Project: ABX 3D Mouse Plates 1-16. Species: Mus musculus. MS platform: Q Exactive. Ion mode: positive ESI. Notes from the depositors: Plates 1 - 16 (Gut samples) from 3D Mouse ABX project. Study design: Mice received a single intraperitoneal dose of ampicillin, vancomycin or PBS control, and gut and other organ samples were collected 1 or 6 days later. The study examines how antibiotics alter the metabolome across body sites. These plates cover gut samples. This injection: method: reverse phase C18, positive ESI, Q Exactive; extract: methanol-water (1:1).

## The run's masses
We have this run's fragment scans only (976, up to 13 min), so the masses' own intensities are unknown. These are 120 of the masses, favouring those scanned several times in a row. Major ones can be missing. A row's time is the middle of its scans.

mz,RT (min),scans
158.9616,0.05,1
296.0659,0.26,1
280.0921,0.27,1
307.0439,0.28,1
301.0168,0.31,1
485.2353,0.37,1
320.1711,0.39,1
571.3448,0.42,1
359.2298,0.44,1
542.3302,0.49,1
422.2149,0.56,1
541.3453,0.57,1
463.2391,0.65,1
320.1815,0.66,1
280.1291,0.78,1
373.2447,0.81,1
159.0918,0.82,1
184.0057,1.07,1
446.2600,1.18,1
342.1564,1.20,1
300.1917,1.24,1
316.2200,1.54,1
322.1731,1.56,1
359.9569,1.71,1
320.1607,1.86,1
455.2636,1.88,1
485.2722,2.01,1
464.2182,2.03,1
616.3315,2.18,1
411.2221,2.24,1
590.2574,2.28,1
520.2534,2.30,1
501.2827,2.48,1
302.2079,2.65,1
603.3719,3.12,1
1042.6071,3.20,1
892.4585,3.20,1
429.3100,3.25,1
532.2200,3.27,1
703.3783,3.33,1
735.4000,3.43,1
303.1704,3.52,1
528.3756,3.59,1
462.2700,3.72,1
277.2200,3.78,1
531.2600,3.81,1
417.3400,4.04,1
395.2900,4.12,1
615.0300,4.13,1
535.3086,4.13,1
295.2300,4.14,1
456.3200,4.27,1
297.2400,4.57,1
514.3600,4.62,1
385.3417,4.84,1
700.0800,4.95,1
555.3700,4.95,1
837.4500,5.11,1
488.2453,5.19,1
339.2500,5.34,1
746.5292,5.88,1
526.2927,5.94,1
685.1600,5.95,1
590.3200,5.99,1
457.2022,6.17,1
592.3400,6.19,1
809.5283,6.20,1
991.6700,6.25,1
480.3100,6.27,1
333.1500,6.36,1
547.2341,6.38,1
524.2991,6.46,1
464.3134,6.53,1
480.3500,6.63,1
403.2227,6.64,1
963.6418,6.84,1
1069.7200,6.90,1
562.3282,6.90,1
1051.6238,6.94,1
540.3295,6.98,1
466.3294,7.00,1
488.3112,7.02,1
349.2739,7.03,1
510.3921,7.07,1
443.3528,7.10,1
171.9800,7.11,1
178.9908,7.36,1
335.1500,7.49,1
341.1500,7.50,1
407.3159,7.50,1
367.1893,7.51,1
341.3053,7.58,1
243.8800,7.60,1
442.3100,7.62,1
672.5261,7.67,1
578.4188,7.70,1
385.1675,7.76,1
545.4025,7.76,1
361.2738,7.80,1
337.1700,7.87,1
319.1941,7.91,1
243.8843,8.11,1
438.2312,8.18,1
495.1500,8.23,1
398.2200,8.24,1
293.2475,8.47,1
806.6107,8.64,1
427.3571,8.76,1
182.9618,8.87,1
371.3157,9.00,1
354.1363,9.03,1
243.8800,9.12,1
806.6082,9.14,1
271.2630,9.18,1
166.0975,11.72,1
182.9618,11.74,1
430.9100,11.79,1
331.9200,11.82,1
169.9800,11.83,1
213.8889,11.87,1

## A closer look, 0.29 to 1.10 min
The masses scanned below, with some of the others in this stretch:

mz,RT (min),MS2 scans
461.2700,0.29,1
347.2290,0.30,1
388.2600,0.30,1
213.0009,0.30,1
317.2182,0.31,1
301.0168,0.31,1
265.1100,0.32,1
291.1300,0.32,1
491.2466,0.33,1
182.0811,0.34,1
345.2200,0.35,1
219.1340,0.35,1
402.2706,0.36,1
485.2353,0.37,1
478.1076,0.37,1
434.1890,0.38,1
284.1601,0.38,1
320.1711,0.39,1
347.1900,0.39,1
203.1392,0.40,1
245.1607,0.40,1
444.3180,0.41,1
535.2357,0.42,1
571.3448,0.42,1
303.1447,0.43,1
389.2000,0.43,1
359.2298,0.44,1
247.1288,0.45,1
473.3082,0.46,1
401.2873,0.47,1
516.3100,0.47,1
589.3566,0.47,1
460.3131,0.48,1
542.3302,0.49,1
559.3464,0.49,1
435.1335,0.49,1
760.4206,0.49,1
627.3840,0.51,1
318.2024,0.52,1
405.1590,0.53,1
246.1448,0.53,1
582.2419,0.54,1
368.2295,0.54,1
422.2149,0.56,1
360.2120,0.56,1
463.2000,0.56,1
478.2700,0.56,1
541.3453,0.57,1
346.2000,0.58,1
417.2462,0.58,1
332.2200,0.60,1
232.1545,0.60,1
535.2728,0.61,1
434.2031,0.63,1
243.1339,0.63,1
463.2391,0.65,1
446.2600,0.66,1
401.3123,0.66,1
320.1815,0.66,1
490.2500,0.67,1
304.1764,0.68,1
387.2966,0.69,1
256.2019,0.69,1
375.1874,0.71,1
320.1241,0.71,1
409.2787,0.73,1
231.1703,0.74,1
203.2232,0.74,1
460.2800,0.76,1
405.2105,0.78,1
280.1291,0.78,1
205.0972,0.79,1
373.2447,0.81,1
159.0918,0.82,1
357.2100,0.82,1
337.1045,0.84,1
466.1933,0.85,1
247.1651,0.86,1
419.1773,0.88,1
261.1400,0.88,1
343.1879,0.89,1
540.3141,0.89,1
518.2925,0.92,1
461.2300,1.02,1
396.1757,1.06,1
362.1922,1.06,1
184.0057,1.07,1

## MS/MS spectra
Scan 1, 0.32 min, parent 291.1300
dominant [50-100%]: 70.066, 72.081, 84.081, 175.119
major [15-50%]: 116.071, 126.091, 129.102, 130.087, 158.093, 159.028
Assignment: [M+H]+ of C10H18N4O6; best candidate, uncertain: Argininosuccinic acid, N=C(NCCCC(N)C(=O)O)NC(CC(=O)O)C(=O)O. (p = 0.67).
Peaks:
175.119 = C6H15N4O2+
158.093 = C6H12N3O2+
130.087 = C6H12NO2+
129.102 = C6H13N2O+
126.091 = C7H12NO+
116.071 = C5H10NO2+
84.081 = C5H10N+
72.081 = C4H10N+
70.066 = C4H8N+
Ranked candidates for C10H18N4O6 [M+H]+:
Argininosuccinic acid, N=C(NCCCC(N)C(=O)O)NC(CC(=O)O)C(=O)O 70%
something else 30%

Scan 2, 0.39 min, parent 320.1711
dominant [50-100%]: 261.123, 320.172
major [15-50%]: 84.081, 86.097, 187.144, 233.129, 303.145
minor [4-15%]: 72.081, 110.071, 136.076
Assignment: [M+H]+ of C15H21N5O3; a weak lead is N=C(N)NCCCC1NC(=O)C(Cc2ccc(O)cc2)NC1=O or something close to it. (p = 0.66).
Peaks:
320.172 = precursor
303.145 = C15H19N4O3+ loss of NH3
261.123 = C14H17N2O3+ loss of CH5N3
233.129 = C13H17N2O2+ loss of C2H5N3O
187.144 = C9H19N2O2+
136.076 = C8H10NO+
110.071 = C5H8N3+
86.097 = C5H12N+
84.081 = C5H10N+
72.081 = C4H10N+

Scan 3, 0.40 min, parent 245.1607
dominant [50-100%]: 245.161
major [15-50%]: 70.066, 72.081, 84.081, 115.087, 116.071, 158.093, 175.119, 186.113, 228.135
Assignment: C10H20N4O3, [M+H]+: C4:0 N-Acyl Arginine or an isomer (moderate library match). CCCC(=O)NC(CCCN=C(N)N)C(=O)O.
Peaks:
245.161 = precursor
228.135 = C10H18N3O3+ loss of NH3
186.113 = C9H16NO3+ loss of CH5N3
175.119 = C6H15N4O2+ loss of C4H6O
158.093 = C6H12N3O2+ loss of C4H9NO
116.071 = C5H10NO2+
115.087 = C5H11N2O+
72.081 = C4H10N+
70.066 = C4H8N+

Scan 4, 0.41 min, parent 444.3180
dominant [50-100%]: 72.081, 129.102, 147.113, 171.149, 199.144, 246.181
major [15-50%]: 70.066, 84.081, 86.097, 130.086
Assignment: Low-mass fragments fit 171.149 C9H19N2O+, 147.113 C6H15N2O2+, 130.086 C6H12NO2+, 129.102 C6H13N2O+, 86.097 C5H12N+, 84.081 C5H10N+, 72.081 C4H10N+, 70.066 C4H8N+. Possible markers: 86.097 (leucine or isoleucine immonium), 84.081 (lysine or pipecolate immonium), 70.066 (proline immonium). Candidate ion formulas, none certain: C21H42N5O5+ 0.41. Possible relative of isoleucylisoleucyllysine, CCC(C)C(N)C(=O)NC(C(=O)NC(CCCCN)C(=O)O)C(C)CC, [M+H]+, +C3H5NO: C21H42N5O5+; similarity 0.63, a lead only.

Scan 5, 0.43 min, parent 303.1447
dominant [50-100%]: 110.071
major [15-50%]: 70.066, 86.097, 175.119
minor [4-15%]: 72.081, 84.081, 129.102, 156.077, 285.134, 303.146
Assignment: Comes out with scan 2, and together they fit one molecule, C15H21N5O3, as [M+H]+ there and [M+H-NH3]+ here. So this ion is probably C15H19N4O3+.
Peaks:
303.146 = precursor
285.134 = C15H17N4O2+ loss of H2O
156.077 = C6H10N3O2+
129.102 = C6H13N2O+
110.071 = C5H8N3+
86.097 = C5H12N+
84.081 = C5H10N+
72.081 = C4H10N+
70.066 = C4H8N+

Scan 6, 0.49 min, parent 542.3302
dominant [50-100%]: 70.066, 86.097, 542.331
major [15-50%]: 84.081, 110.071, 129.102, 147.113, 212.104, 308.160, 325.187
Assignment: Likely formula C24H43N7O7 ([M+H]+, ion C24H44N7O7+). (p = 0.97).
Peaks:
542.331 = precursor
325.187 = C15H25N4O4+
308.160 = C15H22N3O4+
212.104 = C9H14N3O3+
147.113 = C6H15N2O2+
129.102 = C6H13N2O+
110.071 = C5H8N3+
86.097 = C5H12N+
84.081 = C5H10N+
70.066 = C4H8N+
Ranked candidates for C24H43N7O7 [M+H]+:
CC(C)CC(NC(=O)C1CCCN1C(=O)C(N)CC(N)=O)C(=O)NC(C)C(=O)NC(CCCCN)C(=O)O (in silico) 15%
something else 85%

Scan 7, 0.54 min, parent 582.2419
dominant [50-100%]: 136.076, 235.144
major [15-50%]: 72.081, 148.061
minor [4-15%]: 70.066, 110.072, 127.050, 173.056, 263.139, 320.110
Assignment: Likely formula C25H35N5O11 ([M+H]+, ion C25H36N5O11+). (p = 0.98). Likely class: Polypeptides.
Peaks:
320.110 = C11H18N3O8+
263.139 = C14H19N2O3+
235.144 = C13H19N2O2+
173.056 = C6H9N2O4+
148.061 = C5H10NO4+
136.076 = C8H10NO+
127.050 = C5H7N2O2+
110.072 = C5H8N3+
72.081 = C4H10N+
70.066 = C4H8N+
Ranked candidates for C25H35N5O11 [M+H]+:
CC(C)C(NC(=O)C(N)Cc1ccc(O)cc1)C(=O)NCC(=O)NC(CC(=O)O)C(=O)NC(CCC(=O)O)C(=O)O (in silico) 22%
something else 78%

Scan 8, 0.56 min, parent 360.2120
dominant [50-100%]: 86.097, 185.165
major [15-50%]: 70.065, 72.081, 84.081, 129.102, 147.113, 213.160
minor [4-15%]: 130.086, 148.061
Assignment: Likely formula C16H29N3O6 ([M+H]+, ion C16H30N3O6+). This scan alone may not settle the call. (p = 0.72).
Peaks:
213.160 = C11H21N2O2+
185.165 = C10H21N2O+
148.061 = C5H10NO4+
147.113 = C6H15N2O2+
130.086 = C6H12NO2+
129.102 = C6H13N2O+
86.097 = C5H12N+
84.081 = C5H10N+
72.081 = C4H10N+
70.065 = C4H8N+
Ranked candidates for C16H29N3O6 [M+H]+:
Val-Ile-Glu, CCC(C)C(NC(=O)C(N)C(C)C)C(=O)NC(CCC(=O)O)C(=O)O 4%
Leu-Val-Glu, CC(C)CC(N)C(=O)NC(C(=O)NC(CCC(=O)O)C(=O)O)C(C)C 3%
Ile-Val-Glu, CCC(C)C(N)C(=O)NC(C(=O)NC(CCC(=O)O)C(=O)O)C(C)C 3%
something else 90%

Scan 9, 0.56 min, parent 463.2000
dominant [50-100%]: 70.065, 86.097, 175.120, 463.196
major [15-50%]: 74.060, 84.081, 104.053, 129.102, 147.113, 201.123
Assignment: Low-mass fragments fit 147.113 C6H15N2O2+, 129.102 C6H13N2O+, 86.097 C5H12N+, 84.081 C5H10N+, 74.060 C3H8NO+, 70.065 C4H8N+. Possible markers: 86.097 (leucine or isoleucine immonium), 84.081 (lysine or pipecolate immonium), 70.065 (proline immonium).

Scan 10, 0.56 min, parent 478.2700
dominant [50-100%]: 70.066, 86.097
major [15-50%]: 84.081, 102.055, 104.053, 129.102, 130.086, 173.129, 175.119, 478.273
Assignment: Likely formula C20H39N5O6S ([M+H]+, ion C20H40N5O6S+). This scan alone may not settle the call. (p = 0.77).
Peaks:
478.273 = precursor
175.119 = C6H15N4O2+
173.129 = C8H17N2O2+
130.086 = C6H12NO2+
129.102 = C6H13N2O+
104.053 = C4H10NS+
102.055 = C4H8NO2+
86.097 = C5H12N+
84.081 = C5H10N+
70.066 = C4H8N+

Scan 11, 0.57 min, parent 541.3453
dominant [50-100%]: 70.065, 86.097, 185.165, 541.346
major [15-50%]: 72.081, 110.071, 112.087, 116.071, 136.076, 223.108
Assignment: Likely formula C24H44N8O6 ([M+H]+, ion C24H45N8O6+). (p = 0.98).
Peaks:
541.346 = precursor
223.108 = C11H15N2O3+
185.165 = C10H21N2O+
136.076 = C8H10NO+
116.071 = C5H10NO2+
112.087 = C5H10N3+
110.071 = C5H8N3+
86.097 = C5H12N+
72.081 = C4H10N+
70.065 = C4H8N+

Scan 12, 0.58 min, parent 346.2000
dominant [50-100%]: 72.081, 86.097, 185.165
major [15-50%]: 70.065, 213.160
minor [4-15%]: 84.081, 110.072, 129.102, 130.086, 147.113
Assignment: Low-mass fragments fit 147.113 C6H15N2O2+, 130.086 C6H12NO2+, 129.102 C6H13N2O+, 110.072 C5H8N3+, 86.097 C5H12N+, 84.081 C5H10N+, 72.081 C4H10N+, 70.065 C4H8N+. Possible markers: 86.097 (leucine or isoleucine immonium), 70.065 (proline immonium).

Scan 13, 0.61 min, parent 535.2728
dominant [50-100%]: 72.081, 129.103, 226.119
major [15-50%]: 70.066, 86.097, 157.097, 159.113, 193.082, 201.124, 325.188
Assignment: Likely formula C21H38N6O10 ([M+H]+, ion C21H39N6O10+). (p = 0.94).
Peaks:
325.188 = C15H25N4O4+
226.119 = C10H16N3O3+
201.124 = C9H17N2O3+
193.082 = C6H13N2O5+
159.113 = C7H15N2O2+
157.097 = C7H13N2O2+
129.103 = C6H13N2O+
86.097 = C5H12N+
72.081 = C4H10N+
70.066 = C4H8N+

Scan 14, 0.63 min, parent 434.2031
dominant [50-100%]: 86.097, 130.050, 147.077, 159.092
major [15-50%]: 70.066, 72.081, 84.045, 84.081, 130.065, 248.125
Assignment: Likely CC(O)C(NC(=O)C(N)Cc1c[nH]c2ccccc12)C(=O)NC(CCC(N)=O)C(=O)O or a close isomer (C20H27N5O6, [M+H]+). (p = 0.74). Likely class: Polypeptides.
Peaks:
248.125 = C9H18N3O5+
159.092 = C10H11N2+
147.077 = C5H11N2O3+
130.065 = C9H8N+
130.050 = C5H8NO3+
86.097 = C5H12N+
84.081 = C5H10N+
84.045 = C4H6NO+
72.081 = C4H10N+
70.066 = C4H8N+

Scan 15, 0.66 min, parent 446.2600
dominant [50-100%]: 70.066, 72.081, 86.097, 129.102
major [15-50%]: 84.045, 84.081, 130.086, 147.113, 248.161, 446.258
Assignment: Likely formula C19H35N5O7 ([M+H]+, ion C19H36N5O7+). This scan alone may not settle the call. (p = 0.77).
Peaks:
446.258 = precursor
248.161 = C10H22N3O4+
147.113 = C6H15N2O2+
130.086 = C6H12NO2+
129.102 = C6H13N2O+
86.097 = C5H12N+
84.081 = C5H10N+
84.045 = C4H6NO+
72.081 = C4H10N+
70.066 = C4H8N+

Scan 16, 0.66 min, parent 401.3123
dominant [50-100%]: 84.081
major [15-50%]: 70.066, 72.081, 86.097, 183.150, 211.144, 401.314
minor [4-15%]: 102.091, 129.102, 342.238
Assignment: Best ion formula, uncertain: C20H41N4O4+. (p = 0.74).
Peaks:
401.314 = precursor
342.238 = C17H32N3O4+ loss of C3H9N
211.144 = C11H19N2O2+
183.150 = C10H19N2O+
129.102 = C6H13N2O+
102.091 = C5H12NO+
86.097 = C5H12N+
84.081 = C5H10N+
72.081 = C4H10N+
70.066 = C4H8N+

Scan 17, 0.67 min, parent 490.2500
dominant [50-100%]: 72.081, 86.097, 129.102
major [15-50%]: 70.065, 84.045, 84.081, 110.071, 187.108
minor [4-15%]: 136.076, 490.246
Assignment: Best ion formula, uncertain: C20H36N5O9+. (p = 0.53).
Peaks:
490.246 = precursor
187.108 = C8H15N2O3+
136.076 = C8H10NO+
129.102 = C6H13N2O+
110.071 = C5H8N3+
86.097 = C5H12N+
84.081 = C5H10N+
84.045 = C4H6NO+
72.081 = C4H10N+
70.065 = C4H8N+

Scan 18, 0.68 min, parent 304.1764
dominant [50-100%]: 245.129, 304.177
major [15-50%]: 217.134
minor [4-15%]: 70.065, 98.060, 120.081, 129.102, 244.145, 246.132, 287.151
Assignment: Likely N=C(N)NCCCC1NC(=O)C(Cc2ccccc2)NC1=O or a close isomer (C15H21N5O2, [M+H]+). (p = 0.76).
Peaks:
304.177 = precursor
287.151 = C15H19N4O2+ loss of NH3
245.129 = C14H17N2O2+ loss of CH5N3
244.145 = C14H18N3O+ loss of CH4N2O
217.134 = C13H17N2O+ loss of C2H5N3O
129.102 = C6H13N2O+
120.081 = C8H10N+
98.060 = C5H8NO+
70.065 = C4H8N+

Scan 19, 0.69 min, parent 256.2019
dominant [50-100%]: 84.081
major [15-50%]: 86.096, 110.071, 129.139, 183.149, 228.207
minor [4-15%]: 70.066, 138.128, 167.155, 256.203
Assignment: Best ion formula, uncertain: C13H26N3O2+. (p = 0.71).
Peaks:
256.203 = precursor
228.207 = C12H26N3O+ loss of CO
183.149 = C10H19N2O+ loss of C3H7NO
167.155 = C10H19N2+ loss of C3H7NO2
138.128 = C9H16N+
129.139 = C7H17N2+
110.071 = C5H8N3+
86.096 = C5H12N+
84.081 = C5H10N+
70.066 = C4H8N+

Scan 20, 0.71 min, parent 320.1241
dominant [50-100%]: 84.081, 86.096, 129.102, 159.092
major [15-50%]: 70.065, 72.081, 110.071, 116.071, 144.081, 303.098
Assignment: [M+H]+ of C15H17N3O5; a weak lead is Tryptophyl-Aspartate, NC(Cc1c[nH]c2ccccc12)C(=O)NC(CC(=O)O)C(=O)O or something close to it. (p = 0.66). Likely class: Carboxylic acids and derivatives.
Peaks:
303.098 = C15H15N2O5+ loss of NH3
159.092 = C10H11N2+
144.081 = C10H10N+
129.102 = C6H13N2O+
116.071 = C5H10NO2+
110.071 = C5H8N3+
86.096 = C5H12N+
84.081 = C5H10N+
72.081 = C4H10N+
70.065 = C4H8N+

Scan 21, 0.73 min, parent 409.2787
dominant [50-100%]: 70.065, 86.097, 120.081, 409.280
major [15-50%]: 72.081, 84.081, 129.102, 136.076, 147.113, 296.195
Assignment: Low-mass fragments fit 147.113 C6H15N2O2+, 136.076 C8H10NO+, 129.102 C6H13N2O+, 120.081 C8H10N+, 86.097 C5H12N+, 84.081 C5H10N+, 72.081 C4H10N+, 70.065 C4H8N+. Possible markers: 136.076 (tyrosine immonium), 120.081 (phenylalanine immonium), 86.097 (leucine or isoleucine immonium).

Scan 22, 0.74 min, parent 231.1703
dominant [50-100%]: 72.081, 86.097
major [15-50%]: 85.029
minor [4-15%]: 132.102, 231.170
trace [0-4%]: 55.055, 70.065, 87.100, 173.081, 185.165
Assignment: [M+H]+ of C11H22N2O3; a weak lead is ValylIsoleucine, CCC(C)C(NC(=O)C(N)C(C)C)C(=O)O or something close to it. (p = 0.54).
Peaks:
231.170 = precursor
132.102 = C6H14NO2+ loss of C5H9NO
86.097 = C5H12N+
85.029 = C4H5O2+
72.081 = C4H10N+

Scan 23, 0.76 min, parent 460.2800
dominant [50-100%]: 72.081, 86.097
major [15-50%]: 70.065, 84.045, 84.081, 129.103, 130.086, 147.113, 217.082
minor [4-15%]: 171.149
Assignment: Candidate ion formulas, none certain: C25H38N3O5+ 0.52. The first would be C25H37N3O5 as [M+H]+. Under C25H38N3O5+: fragments: 217.082 C8H13N2O5+, 171.149 C9H19N2O+, 147.113 C6H15N2O2+, 130.086 C6H12NO2+, 129.103 C6H13N2O+, 86.097 C5H12N+, 84.081 C5H10N+, 84.045 C4H6NO+, 72.081 C4H10N+, 70.065 C4H8N+.

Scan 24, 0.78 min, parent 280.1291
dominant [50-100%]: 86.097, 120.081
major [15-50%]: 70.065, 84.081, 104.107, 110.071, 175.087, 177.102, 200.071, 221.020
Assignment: Likely asparaginyl-phenylalanine, NC(=O)CC(N)C(=O)NC(Cc1ccccc1)C(=O)O or a close isomer (C13H17N3O4, [M+H]+). (p = 0.87).
Peaks:
200.071 = C12H10NO2+
177.102 = C10H13N2O+
175.087 = C10H11N2O+
120.081 = C8H10N+
110.071 = C5H8N3+
104.107 = C5H14NO+
86.097 = C5H12N+
84.081 = C5H10N+
70.065 = C4H8N+

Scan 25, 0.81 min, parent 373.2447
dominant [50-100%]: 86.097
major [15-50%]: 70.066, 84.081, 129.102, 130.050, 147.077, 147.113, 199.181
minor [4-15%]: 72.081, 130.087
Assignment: [M+H]+ of C17H32N4O5; a weak lead is Ile-Ile-Gln, CCC(C)C(N)C(=O)NC(C(=O)NC(CCC(N)=O)C(=O)O)C(C)CC or something close to it. (p = 0.52).
Peaks:
199.181 = C11H23N2O+
147.113 = C6H15N2O2+
147.077 = C5H11N2O3+
130.087 = C6H12NO2+
130.050 = C5H8NO3+
129.102 = C6H13N2O+
86.097 = C5H12N+
84.081 = C5H10N+
72.081 = C4H10N+
70.066 = C4H8N+
Ranked candidates for C17H32N4O5 [M+H]+:
Ile-Ile-Gln, CCC(C)C(N)C(=O)NC(C(=O)NC(CCC(N)=O)C(=O)O)C(C)CC 16%
Ile-Leu-Gln, CCC(C)C(N)C(=O)NC(CC(C)C)C(=O)NC(CCC(N)=O)C(=O)O 5%
Leu-Ile-Gln, CCC(C)C(NC(=O)C(N)CC(C)C)C(=O)NC(CCC(N)=O)C(=O)O 4%
Leu-Leu-Gln, CC(C)CC(N)C(=O)NC(CC(C)C)C(=O)NC(CCC(N)=O)C(=O)O 4%
something else 71%

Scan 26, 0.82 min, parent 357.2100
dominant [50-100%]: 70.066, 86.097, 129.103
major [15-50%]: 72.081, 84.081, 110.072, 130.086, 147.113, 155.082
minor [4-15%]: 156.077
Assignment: Low-mass fragments fit 156.077 C6H10N3O2+, 155.082 C7H11N2O2+, 147.113 C6H15N2O2+, 130.086 C6H12NO2+, 129.103 C6H13N2O+, 110.072 C5H8N3+, 86.097 C5H12N+, 84.081 C5H10N+, 72.081 C4H10N+, 70.066 C4H8N+. Possible markers: 110.072 (histidine immonium), 86.097 (leucine or isoleucine immonium), 84.081 (lysine or pipecolate immonium).

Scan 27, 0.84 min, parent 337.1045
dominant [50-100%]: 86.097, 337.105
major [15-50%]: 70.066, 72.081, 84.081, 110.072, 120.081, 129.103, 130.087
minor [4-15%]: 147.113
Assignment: Low-mass fragments fit 147.113 C6H15N2O2+, 130.087 C6H12NO2+, 129.103 C6H13N2O+, 120.081 C8H10N+, 110.072 C5H8N3+, 86.097 C5H12N+, 84.081 C5H10N+, 72.081 C4H10N+, 70.066 C4H8N+. Possible markers: 120.081 (phenylalanine immonium), 110.072 (histidine immonium), 86.097 (leucine or isoleucine immonium). Candidate ion formulas, none certain: C16H13N6O3+ 0.18.

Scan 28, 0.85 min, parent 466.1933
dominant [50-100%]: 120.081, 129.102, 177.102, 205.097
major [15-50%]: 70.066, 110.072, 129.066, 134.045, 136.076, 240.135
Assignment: [M+H]+ of C20H27N5O8; a weak lead is CC(NC(=O)C(Cc1ccccc1)NC(=O)CN)C(=O)NCC(=O)NC(CC(=O)O)C(=O)O or something close to it. This scan alone may not settle the call. (p = 0.55).
Peaks:
240.135 = C11H18N3O3+
205.097 = C11H13N2O2+
177.102 = C10H13N2O+
136.076 = C8H10NO+
134.045 = C4H8NO4+
129.102 = C6H13N2O+
129.066 = C5H9N2O2+
120.081 = C8H10N+
110.072 = C5H8N3+
70.066 = C4H8N+

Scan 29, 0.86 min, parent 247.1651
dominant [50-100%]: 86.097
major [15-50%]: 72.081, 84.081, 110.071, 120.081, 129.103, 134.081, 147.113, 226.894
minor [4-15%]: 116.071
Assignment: Likely formula C11H22N2O4 ([M+H]+, ion C11H23N2O4+). (p = 0.95).
Peaks:
147.113 = C6H15N2O2+
134.081 = C5H12NO3+
129.103 = C6H13N2O+
120.081 = C8H10N+
116.071 = C5H10NO2+
86.097 = C5H12N+
84.081 = C5H10N+
72.081 = C4H10N+

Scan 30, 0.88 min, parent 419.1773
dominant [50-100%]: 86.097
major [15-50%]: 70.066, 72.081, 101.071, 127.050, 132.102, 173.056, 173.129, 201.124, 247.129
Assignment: Likely formula C16H26N4O9 ([M+H]+, ion C16H27N4O9+). (p = 0.86).
Peaks:
247.129 = C10H19N2O5+
201.124 = C9H17N2O3+
173.129 = C8H17N2O2+
173.056 = C6H9N2O4+
132.102 = C6H14NO2+
127.050 = C5H7N2O2+
101.071 = C4H9N2O+
86.097 = C5H12N+
72.081 = C4H10N+
70.066 = C4H8N+

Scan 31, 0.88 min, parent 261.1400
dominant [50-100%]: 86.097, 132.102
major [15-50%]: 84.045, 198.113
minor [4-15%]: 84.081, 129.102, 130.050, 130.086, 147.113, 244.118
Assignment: Low-mass fragments fit 147.113 C6H15N2O2+, 132.102 C6H14NO2+, 86.097 C5H12N+, 84.081 C5H10N+, 84.045 C4H6NO+. Possible markers: 86.097 (leucine or isoleucine immonium), 84.045 (glutamate or glutamine fragment).

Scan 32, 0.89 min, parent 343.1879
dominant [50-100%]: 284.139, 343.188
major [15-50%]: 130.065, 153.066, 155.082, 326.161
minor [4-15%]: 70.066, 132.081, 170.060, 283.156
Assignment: [M+H]+ of C17H22N6O2; a weak lead is NC(N)=NCCCC1NC(=O)C(Cc2c[nH]c3ccccc23)NC1=O or something close to it. (p = 0.55).
Peaks:
343.188 = precursor
326.161 = C17H20N5O2+ loss of NH3
284.139 = C16H18N3O2+ loss of CH5N3
283.156 = C16H19N4O+ loss of CH4N2O
170.060 = C11H8NO+
155.082 = C7H11N2O2+
153.066 = C7H9N2O2+
132.081 = C9H10N+
130.065 = C9H8N+
70.066 = C4H8N+

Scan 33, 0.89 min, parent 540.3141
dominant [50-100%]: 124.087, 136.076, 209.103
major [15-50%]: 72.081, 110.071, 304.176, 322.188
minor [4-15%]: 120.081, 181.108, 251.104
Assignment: Likely formula C24H41N7O7 ([M+H]+, ion C24H42N7O7+). This scan alone may not settle the call. (p = 0.80).
Peaks:
322.188 = C15H24N5O3+
251.104 = C13H11N6+
209.103 = C9H13N4O2+
136.076 = C8H10NO+
124.087 = C6H10N3+
120.081 = C8H10N+
110.071 = C5H8N3+
72.081 = C4H10N+

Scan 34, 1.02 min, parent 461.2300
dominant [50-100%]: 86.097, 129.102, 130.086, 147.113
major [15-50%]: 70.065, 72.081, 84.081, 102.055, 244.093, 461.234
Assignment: Low-mass fragments fit 147.113 C6H15N2O2+, 129.102 C6H13N2O+, 102.055 C4H8NO2+, 86.097 C5H12N+, 84.081 C5H10N+, 72.081 C4H10N+, 70.065 C4H8N+. Possible markers: 86.097 (leucine or isoleucine immonium), 84.081 (lysine or pipecolate immonium), 70.065 (proline immonium).

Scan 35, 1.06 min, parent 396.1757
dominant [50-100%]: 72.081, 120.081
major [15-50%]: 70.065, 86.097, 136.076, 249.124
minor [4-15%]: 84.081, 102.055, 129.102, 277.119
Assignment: [M+H]+ of C18H25N3O7; a weak lead is Phe-Glu-Thr, CC(O)C(NC(=O)C(CCC(=O)O)NC(=O)C(N)Cc1ccccc1)C(=O)O or something close to it. (p = 0.52).
Peaks:
277.119 = C14H17N2O4+
249.124 = C13H17N2O3+
136.076 = C8H10NO+
129.102 = C6H13N2O+
120.081 = C8H10N+
102.055 = C4H8NO2+
86.097 = C5H12N+
84.081 = C5H10N+
72.081 = C4H10N+
70.065 = C4H8N+
Ranked candidates for C18H25N3O7 [M+H]+:
Phe-Glu-Thr, CC(O)C(NC(=O)C(CCC(=O)O)NC(=O)C(N)Cc1ccccc1)C(=O)O 40%
Glu-Phe-Thr, CC(O)C(NC(=O)C(Cc1ccccc1)NC(=O)C(N)CCC(=O)O)C(=O)O 20%
something else 40%

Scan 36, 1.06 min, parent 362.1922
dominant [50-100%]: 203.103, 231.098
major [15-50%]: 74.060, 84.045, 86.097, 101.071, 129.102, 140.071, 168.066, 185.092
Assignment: Likely formula C15H27N3O7 ([M+H]+, ion C15H28N3O7+). (p = 0.98). Likely class: Polypeptides.
Peaks:
231.098 = C9H15N2O5+
203.103 = C8H15N2O4+
185.092 = C8H13N2O3+
168.066 = C8H10NO3+
140.071 = C7H10NO2+
129.102 = C6H13N2O+
101.071 = C4H9N2O+
86.097 = C5H12N+
84.045 = C4H6NO+
74.060 = C3H8NO+
Ranked candidates for C15H27N3O7 [M+H]+:
Thr-Glu-Leu, CC(C)CC(NC(=O)C(CCC(=O)O)NC(=O)C(N)C(C)O)C(=O)O 25%
Thr-Glu-Ile, CCC(C)C(NC(=O)C(CCC(=O)O)NC(=O)C(N)C(C)O)C(=O)O 9%
something else 66%

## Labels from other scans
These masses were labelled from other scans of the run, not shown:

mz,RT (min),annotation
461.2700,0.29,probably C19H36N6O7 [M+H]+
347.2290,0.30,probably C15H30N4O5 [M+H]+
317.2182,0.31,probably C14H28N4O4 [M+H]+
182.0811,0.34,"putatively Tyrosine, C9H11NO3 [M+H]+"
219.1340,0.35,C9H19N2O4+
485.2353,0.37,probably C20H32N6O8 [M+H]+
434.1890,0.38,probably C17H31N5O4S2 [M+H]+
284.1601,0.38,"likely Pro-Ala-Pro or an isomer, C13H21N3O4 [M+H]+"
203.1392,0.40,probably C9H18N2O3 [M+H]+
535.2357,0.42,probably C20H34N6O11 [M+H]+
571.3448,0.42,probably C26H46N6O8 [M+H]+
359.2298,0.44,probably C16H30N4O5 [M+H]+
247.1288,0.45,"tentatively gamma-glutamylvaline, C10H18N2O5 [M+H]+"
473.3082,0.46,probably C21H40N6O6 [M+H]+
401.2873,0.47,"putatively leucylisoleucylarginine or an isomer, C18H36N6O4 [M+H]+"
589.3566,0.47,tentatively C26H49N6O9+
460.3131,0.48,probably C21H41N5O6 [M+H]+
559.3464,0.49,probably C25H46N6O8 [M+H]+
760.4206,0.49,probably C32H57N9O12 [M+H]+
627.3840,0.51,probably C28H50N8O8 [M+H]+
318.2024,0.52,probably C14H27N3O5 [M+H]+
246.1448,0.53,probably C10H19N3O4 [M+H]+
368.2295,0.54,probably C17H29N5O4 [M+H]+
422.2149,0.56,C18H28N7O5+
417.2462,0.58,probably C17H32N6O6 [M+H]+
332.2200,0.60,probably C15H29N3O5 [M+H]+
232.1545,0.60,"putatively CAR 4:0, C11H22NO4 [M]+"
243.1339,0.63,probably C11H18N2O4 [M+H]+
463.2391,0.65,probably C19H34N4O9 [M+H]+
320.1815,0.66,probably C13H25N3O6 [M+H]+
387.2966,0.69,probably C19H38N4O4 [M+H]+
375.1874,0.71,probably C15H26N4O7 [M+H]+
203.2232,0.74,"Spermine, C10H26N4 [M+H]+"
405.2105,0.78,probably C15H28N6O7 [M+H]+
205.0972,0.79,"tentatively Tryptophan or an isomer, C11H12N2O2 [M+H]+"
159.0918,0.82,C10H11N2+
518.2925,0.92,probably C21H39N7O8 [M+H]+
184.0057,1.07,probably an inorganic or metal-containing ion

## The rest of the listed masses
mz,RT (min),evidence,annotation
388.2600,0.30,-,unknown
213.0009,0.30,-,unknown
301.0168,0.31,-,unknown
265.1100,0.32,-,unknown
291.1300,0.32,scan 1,"tentatively Argininosuccinic acid, C10H18N4O6 [M+H]+"
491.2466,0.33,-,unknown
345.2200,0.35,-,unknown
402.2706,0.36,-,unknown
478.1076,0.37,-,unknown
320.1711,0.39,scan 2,"tentatively N=C(N)NCCCC1NC(=O)C(Cc2ccc(O)cc2)NC1=O or an isomer, C15H21N5O3 [M+H]+"
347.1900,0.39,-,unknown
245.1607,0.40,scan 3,"tentatively C4:0 N-Acyl Arginine or an isomer, C10H20N4O3 [M+H]+"
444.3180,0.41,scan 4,unknown
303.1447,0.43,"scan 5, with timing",probably [M+H-NH3]+ of the molecule that gives 320.1711 (tentatively N=C(N)NCCCC1NC(=O)C(Cc2ccc(O)cc2)NC1=O or an isomer)
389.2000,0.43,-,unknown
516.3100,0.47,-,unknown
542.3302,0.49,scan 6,probably C24H43N7O7 [M+H]+
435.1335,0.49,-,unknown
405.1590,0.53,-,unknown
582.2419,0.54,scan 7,probably C25H35N5O11 [M+H]+
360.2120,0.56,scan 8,probably C16H29N3O6 [M+H]+
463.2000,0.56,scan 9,unknown
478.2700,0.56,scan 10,probably C20H39N5O6S [M+H]+
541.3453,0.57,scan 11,probably C24H44N8O6 [M+H]+
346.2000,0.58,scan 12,unknown
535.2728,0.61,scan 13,probably C21H38N6O10 [M+H]+
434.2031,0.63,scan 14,"likely CC(O)C(NC(=O)C(N)Cc1c[nH]c2ccccc12)C(=O)NC(CCC(N)=O)C(=O)O or an isomer, C20H27N5O6 [M+H]+"
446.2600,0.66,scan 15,probably C19H35N5O7 [M+H]+
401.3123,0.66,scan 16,tentatively C20H41N4O4+
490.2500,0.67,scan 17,tentatively C20H36N5O9+
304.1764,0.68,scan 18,"likely N=C(N)NCCCC1NC(=O)C(Cc2ccccc2)NC1=O or an isomer, C15H21N5O2 [M+H]+"
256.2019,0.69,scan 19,tentatively C13H26N3O2+
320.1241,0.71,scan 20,"tentatively Tryptophyl-Aspartate or an isomer, C15H17N3O5 [M+H]+"
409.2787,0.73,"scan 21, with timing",probably [M+Na]+ of the molecule that gives 387.2966 (C19H38N4O4)
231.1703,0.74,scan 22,"tentatively ValylIsoleucine or an isomer, C11H22N2O3 [M+H]+"
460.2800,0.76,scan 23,unknown
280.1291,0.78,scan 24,"likely asparaginyl-phenylalanine or an isomer, C13H17N3O4 [M+H]+"
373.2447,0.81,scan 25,"tentatively Ile-Ile-Gln or an isomer, C17H32N4O5 [M+H]+"
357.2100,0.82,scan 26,unknown
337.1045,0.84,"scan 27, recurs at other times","unknown (perhaps background, or a peak's tail)"
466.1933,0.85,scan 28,"tentatively CC(NC(=O)C(Cc1ccccc1)NC(=O)CN)C(=O)NCC(=O)NC(CC(=O)O)C(=O)O or an isomer, C20H27N5O8 [M+H]+"
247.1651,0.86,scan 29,probably C11H22N2O4 [M+H]+
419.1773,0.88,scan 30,probably C16H26N4O9 [M+H]+
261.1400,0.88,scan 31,unknown
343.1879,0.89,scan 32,"tentatively NC(N)=NCCCC1NC(=O)C(Cc2c[nH]c3ccccc23)NC1=O or an isomer, C17H22N6O2 [M+H]+"
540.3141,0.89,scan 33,probably C24H41N7O7 [M+H]+
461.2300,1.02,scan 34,unknown
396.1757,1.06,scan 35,"tentatively Phe-Glu-Thr or an isomer, C18H25N3O7 [M+H]+"
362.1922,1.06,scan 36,probably C15H27N3O7 [M+H]+

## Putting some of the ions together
- At 0.39 min, 2 masses probably come from one molecule, tentatively N=C(N)NCCCC1NC(=O)C(Cc2ccc(O)cc2)NC1=O or an isomer (C15H21N5O3): 320.1711 [M+H]+ and 303.1447 [M+H-NH3]+.
- At 0.69 min, 2 masses probably come from one molecule, C19H38N4O4: 387.2966 [M+H]+ and 409.2787 [M+Na]+.